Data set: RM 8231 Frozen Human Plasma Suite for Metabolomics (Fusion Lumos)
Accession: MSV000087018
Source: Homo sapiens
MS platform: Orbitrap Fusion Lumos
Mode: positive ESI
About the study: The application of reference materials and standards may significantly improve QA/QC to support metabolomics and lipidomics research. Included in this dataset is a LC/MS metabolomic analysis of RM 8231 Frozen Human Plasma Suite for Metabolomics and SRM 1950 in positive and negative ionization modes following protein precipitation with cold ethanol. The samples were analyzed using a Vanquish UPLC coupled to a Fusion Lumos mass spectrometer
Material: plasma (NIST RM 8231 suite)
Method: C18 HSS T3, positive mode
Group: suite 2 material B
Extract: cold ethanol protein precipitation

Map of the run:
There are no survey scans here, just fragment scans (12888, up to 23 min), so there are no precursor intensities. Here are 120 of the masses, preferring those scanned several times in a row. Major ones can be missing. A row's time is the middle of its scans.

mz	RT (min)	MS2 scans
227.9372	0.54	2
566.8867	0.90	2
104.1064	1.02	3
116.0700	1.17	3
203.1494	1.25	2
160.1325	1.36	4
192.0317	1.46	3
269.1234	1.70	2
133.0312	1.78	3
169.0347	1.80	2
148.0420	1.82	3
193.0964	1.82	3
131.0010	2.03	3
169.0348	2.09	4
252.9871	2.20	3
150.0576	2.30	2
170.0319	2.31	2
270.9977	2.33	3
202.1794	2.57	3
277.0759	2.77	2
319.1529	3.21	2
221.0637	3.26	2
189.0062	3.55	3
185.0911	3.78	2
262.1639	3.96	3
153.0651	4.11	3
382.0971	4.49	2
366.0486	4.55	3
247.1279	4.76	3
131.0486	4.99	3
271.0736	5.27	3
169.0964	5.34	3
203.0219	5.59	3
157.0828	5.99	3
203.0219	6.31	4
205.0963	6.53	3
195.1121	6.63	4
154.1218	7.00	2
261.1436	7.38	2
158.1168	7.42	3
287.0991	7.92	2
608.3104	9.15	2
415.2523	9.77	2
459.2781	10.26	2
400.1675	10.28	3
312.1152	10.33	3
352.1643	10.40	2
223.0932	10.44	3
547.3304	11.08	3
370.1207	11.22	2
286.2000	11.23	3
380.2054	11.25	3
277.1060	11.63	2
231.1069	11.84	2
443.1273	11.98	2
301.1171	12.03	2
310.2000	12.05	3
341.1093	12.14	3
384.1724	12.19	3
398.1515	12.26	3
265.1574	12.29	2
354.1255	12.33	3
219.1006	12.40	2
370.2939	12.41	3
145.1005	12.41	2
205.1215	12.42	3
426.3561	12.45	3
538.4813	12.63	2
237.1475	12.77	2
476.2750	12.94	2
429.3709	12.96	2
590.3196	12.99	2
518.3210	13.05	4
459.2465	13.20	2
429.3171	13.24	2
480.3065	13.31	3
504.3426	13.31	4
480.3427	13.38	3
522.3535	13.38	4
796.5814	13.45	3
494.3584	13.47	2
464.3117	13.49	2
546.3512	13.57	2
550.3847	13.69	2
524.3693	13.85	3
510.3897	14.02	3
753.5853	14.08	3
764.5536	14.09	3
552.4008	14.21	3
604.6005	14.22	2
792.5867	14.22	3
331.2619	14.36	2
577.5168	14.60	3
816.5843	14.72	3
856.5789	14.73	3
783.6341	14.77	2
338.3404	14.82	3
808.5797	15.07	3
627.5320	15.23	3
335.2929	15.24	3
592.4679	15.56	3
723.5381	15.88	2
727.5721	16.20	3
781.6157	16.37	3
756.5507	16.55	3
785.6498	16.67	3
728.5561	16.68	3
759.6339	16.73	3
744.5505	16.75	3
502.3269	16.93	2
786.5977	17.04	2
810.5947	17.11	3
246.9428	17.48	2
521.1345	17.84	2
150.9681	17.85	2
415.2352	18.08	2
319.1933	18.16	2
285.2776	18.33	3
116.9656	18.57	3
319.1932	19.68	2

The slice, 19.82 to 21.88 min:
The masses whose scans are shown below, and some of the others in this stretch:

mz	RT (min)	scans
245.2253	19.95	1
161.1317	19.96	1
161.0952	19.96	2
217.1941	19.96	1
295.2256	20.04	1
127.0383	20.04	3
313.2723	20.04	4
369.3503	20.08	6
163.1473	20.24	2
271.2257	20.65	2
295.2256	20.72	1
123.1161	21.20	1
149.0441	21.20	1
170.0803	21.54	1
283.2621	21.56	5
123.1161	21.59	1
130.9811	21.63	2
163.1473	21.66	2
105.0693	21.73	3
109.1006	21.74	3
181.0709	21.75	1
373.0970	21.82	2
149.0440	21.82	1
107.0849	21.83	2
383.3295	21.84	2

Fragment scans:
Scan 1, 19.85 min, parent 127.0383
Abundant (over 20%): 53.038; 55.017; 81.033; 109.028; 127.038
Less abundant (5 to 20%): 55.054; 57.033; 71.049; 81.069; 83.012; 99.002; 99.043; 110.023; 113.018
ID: The ion is C6H7O3+. Confidence 0.99.
Assigned peaks: m/z 53.038 C4H5+ (loss of C2H2O3); m/z 55.017 C3H3O+ (loss of C3H4O2); m/z 55.054 C4H7+ (loss of C2O3); m/z 57.033 C3H5O+ (loss of C3H2O2); m/z 71.049 C4H7O+ (loss of C2O2); m/z 81.033 C5H5O+ (loss of CH2O2); m/z 83.012 C4H3O2+ (loss of C2H4O); m/z 99.043 C5H7O2+ (loss of CO); m/z 109.028 C6H5O2+ (loss of H2O); m/z 127.038 precursor

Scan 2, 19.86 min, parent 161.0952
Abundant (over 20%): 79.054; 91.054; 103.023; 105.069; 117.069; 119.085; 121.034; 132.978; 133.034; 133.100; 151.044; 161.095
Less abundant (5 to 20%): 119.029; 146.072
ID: The ion is C11H13O+. Confidence 1.00.
Assigned peaks: m/z 79.054 C6H7+ (loss of C5H6O); m/z 91.054 C7H7+ (loss of C4H6O); m/z 105.069 C8H9+ (loss of C3H4O); m/z 117.069 C9H9+ (loss of C2H4O); m/z 119.085 C9H11+ (loss of C2H2O); m/z 133.100 C10H13+ (loss of CO); m/z 146.072 C10H10O+•; m/z 161.095 precursor

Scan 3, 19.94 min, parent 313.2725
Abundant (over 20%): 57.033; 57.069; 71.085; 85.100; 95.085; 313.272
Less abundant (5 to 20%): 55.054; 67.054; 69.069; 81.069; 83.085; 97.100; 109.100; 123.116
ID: Lipid MG 16:0 (C19H38O4, [M+H-H2O]+); chains and positions are not fixed. Confidence 0.92.
Assigned peaks: m/z 55.054 C4H7+; m/z 57.033 C3H5O+; m/z 57.069 C4H9+; m/z 67.054 C5H7+; m/z 69.069 C5H9+; m/z 71.085 C5H11+; m/z 81.069 C6H9+; m/z 83.085 C6H11+; m/z 85.100 C6H13+; m/z 95.085 C7H11+; m/z 97.100 C7H13+; m/z 109.100 C8H13+; m/z 123.116 C9H15+; m/z 313.272 precursor

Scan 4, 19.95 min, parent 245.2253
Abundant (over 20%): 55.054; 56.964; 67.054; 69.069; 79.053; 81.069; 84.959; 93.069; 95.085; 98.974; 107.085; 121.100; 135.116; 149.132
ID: The ion is C18H29+. Confidence 0.96.
Assigned peaks: m/z 55.054 C4H7+; m/z 67.054 C5H7+; m/z 69.069 C5H9+; m/z 79.053 C6H7+; m/z 81.069 C6H9+; m/z 93.069 C7H9+; m/z 95.085 C7H11+; m/z 107.085 C8H11+; m/z 121.100 C9H13+; m/z 135.116 C10H15+; m/z 149.132 C11H17+ (loss of C7H12)

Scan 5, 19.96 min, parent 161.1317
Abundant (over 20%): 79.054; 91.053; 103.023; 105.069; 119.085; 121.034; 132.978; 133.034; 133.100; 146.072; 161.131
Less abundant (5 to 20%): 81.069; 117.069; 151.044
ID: The ion is C12H17+. Confidence 0.99.
Assigned peaks: m/z 79.054 C6H7+ (loss of C6H10); m/z 81.069 C6H9+ (loss of C6H8); m/z 91.053 C7H7+ (loss of C5H10); m/z 105.069 C8H9+ (loss of C4H8); m/z 117.069 C9H9+ (loss of C3H8); m/z 119.085 C9H11+ (loss of C3H6); m/z 133.100 C10H13+ (loss of C2H4); m/z 161.131 precursor

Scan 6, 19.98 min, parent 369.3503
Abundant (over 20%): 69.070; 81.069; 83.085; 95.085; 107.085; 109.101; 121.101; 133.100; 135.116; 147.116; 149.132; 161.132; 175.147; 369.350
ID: The ion is C27H45+. Confidence 1.00. Class: Steroids and steroid derivatives.
Assigned peaks: m/z 69.070 C5H9+; m/z 81.069 C6H9+; m/z 83.085 C6H11+; m/z 95.085 C7H11+; m/z 107.085 C8H11+; m/z 109.101 C8H13+; m/z 121.101 C9H13+; m/z 133.100 C10H13+; m/z 135.116 C10H15+; m/z 147.116 C11H15+; m/z 149.132 C11H17+; m/z 161.132 C12H17+; m/z 175.147 C13H19+; m/z 369.350 precursor

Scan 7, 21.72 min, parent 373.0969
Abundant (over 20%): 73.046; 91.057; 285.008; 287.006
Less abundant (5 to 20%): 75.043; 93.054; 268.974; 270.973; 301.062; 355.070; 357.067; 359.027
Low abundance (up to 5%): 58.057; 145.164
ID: Likely siloxane background ion. Confidence 0.95.

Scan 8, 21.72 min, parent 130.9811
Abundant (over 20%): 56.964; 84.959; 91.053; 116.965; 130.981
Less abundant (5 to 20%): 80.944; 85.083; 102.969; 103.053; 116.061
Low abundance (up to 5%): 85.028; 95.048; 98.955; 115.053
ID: No confident match or formula.

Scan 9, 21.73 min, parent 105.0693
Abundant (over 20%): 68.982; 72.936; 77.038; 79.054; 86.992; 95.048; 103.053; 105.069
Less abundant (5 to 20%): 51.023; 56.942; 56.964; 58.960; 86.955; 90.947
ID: Ion formula probably C8H9+.

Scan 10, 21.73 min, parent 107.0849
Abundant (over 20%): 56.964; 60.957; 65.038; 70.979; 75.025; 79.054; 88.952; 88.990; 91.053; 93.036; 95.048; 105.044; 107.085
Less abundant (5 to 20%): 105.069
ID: Ion formula probably C8H11+. Another ion of the same compound would help confirm this. Much of the strong signal is not assigned to this ion.

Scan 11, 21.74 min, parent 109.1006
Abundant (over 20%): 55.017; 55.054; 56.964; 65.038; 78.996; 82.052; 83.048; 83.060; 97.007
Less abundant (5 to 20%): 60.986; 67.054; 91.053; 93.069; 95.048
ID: Ion formula probably C8H13+. May be an in-source fragment. Much of the strong signal is not assigned to this ion.

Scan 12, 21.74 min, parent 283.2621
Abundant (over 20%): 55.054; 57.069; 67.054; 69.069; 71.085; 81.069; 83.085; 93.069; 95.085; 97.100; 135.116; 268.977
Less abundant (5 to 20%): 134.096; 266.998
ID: The ion is C18H35O2+. Confidence 1.00. Class: Fatty Acyls.
Assigned peaks: m/z 55.054 C4H7+; m/z 57.069 C4H9+; m/z 67.054 C5H7+; m/z 69.069 C5H9+; m/z 71.085 C5H11+; m/z 81.069 C6H9+; m/z 83.085 C6H11+; m/z 93.069 C7H9+; m/z 95.085 C7H11+; m/z 97.100 C7H13+; m/z 135.116 C10H15+

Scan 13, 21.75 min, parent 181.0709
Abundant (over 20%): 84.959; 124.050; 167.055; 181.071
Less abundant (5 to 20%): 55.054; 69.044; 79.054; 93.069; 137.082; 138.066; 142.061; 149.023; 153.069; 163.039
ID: Likely formula C7H8N4O2 ([M+H]+, ion C7H9N4O2+). Confidence 0.73. Class: Imidazopyrimidines.
Structure candidates for C7H8N4O2 [M+H]+, most likely first: Paraxanthine, Cn1c(O)nc2ncn(C)c2c1=O, p=0.22; Theophylline, Cn1c(=O)c2[nH]cnc2n(C)c1=O, p=0.15; Theobromine, Cn1cnc2c1c(=O)[nH]c(=O)n2C, p=0.05; none of these, p=0.58
Assigned peaks: m/z 55.054 C4H7+; m/z 69.044 C3H5N2+; m/z 124.050 C5H6N3O+ (loss of C2H3NO); m/z 137.082 C6H9N4+ (loss of CO2); m/z 138.066 C6H8N3O+ (loss of HNCO); m/z 142.061 C5H8N3O2+ (loss of C2HN); m/z 167.055 C6H7N4O2+ (loss of CH2); m/z 181.071 precursor

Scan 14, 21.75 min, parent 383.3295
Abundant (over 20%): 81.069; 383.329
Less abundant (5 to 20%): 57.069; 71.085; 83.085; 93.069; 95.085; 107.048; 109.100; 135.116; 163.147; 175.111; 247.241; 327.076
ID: [M+H]+ of C27H42O; a weak lead is 3,5-cholestadien-7-one, CC(C)CCCC(C)C1CCC2C3C(=O)C=C4C=CCCC4(C)C3CCC12C or something close to it. Confidence 0.52. Class: Steroids and steroid derivatives.
Structure candidates for C27H42O [M+H]+, most likely first: 3,5-cholestadien-7-one, CC(C)CCCC(C)C1CCC2C3C(=O)C=C4C=CCCC4(C)C3CCC12C, p=0.41; CC(C)CCCC(C)C1CCC2C3=CC=C4CC(=O)CCC4(C)C3CCC21C, p=0.20; CC(C)CCCC(C)C1CCC2C3=CC(=O)C4CC=CCC4(C)C3CCC21C, p=0.06; none of these, p=0.33
Assigned peaks: m/z 57.069 C4H9+; m/z 71.085 C5H11+; m/z 81.069 C6H9+; m/z 83.085 C6H11+; m/z 93.069 C7H9+; m/z 95.085 C7H11+; m/z 107.048 C7H7O+; m/z 109.100 C8H13+; m/z 135.116 C10H15+; m/z 163.147 C12H19+; m/z 175.111 C12H15O+; m/z 383.329 precursor

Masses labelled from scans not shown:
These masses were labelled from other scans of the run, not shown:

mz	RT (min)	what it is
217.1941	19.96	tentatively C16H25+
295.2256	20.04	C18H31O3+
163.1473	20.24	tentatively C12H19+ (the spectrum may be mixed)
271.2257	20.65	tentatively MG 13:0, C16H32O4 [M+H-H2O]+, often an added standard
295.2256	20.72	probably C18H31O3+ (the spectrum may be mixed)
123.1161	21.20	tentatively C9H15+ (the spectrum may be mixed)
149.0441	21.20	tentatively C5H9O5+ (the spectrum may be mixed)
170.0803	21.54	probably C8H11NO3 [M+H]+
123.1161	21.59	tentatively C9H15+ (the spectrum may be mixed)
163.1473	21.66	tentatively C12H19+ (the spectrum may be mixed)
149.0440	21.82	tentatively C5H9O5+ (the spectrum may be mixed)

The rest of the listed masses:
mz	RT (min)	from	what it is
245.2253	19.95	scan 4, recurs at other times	C18H29+ (perhaps background, or a peak's tail)
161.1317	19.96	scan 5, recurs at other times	C12H17+ (perhaps background, or a peak's tail)
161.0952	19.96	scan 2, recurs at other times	C11H13O+ (perhaps background, or a peak's tail)
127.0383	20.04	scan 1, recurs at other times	C6H7O3+ (perhaps background, or a peak's tail)
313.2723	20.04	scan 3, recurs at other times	MG 16:0, C19H38O4 [M+H-H2O]+ (perhaps background, or a peak's tail)
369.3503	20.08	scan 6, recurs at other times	C27H45+ (perhaps background, or a peak's tail)
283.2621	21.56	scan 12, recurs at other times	C18H35O2+ (perhaps background, or a peak's tail)
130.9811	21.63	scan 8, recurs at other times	no label (perhaps background, or a peak's tail)
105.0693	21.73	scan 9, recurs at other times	tentatively C8H9+ (perhaps background, or a peak's tail)
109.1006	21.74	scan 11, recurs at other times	tentatively C8H13+ (the spectrum may be mixed) (perhaps background, or a peak's tail)
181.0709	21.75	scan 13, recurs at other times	probably C7H8N4O2 [M+H]+ (perhaps background, or a peak's tail)
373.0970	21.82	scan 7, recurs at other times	probably a siloxane background ion (perhaps background, or a peak's tail)
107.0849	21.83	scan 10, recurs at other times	tentatively C8H11+ (the spectrum may be mixed) (perhaps background, or a peak's tail)
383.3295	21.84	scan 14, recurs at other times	tentatively 3,5-cholestadien-7-one or an isomer, C27H42O [M+H]+ (perhaps background, or a peak's tail)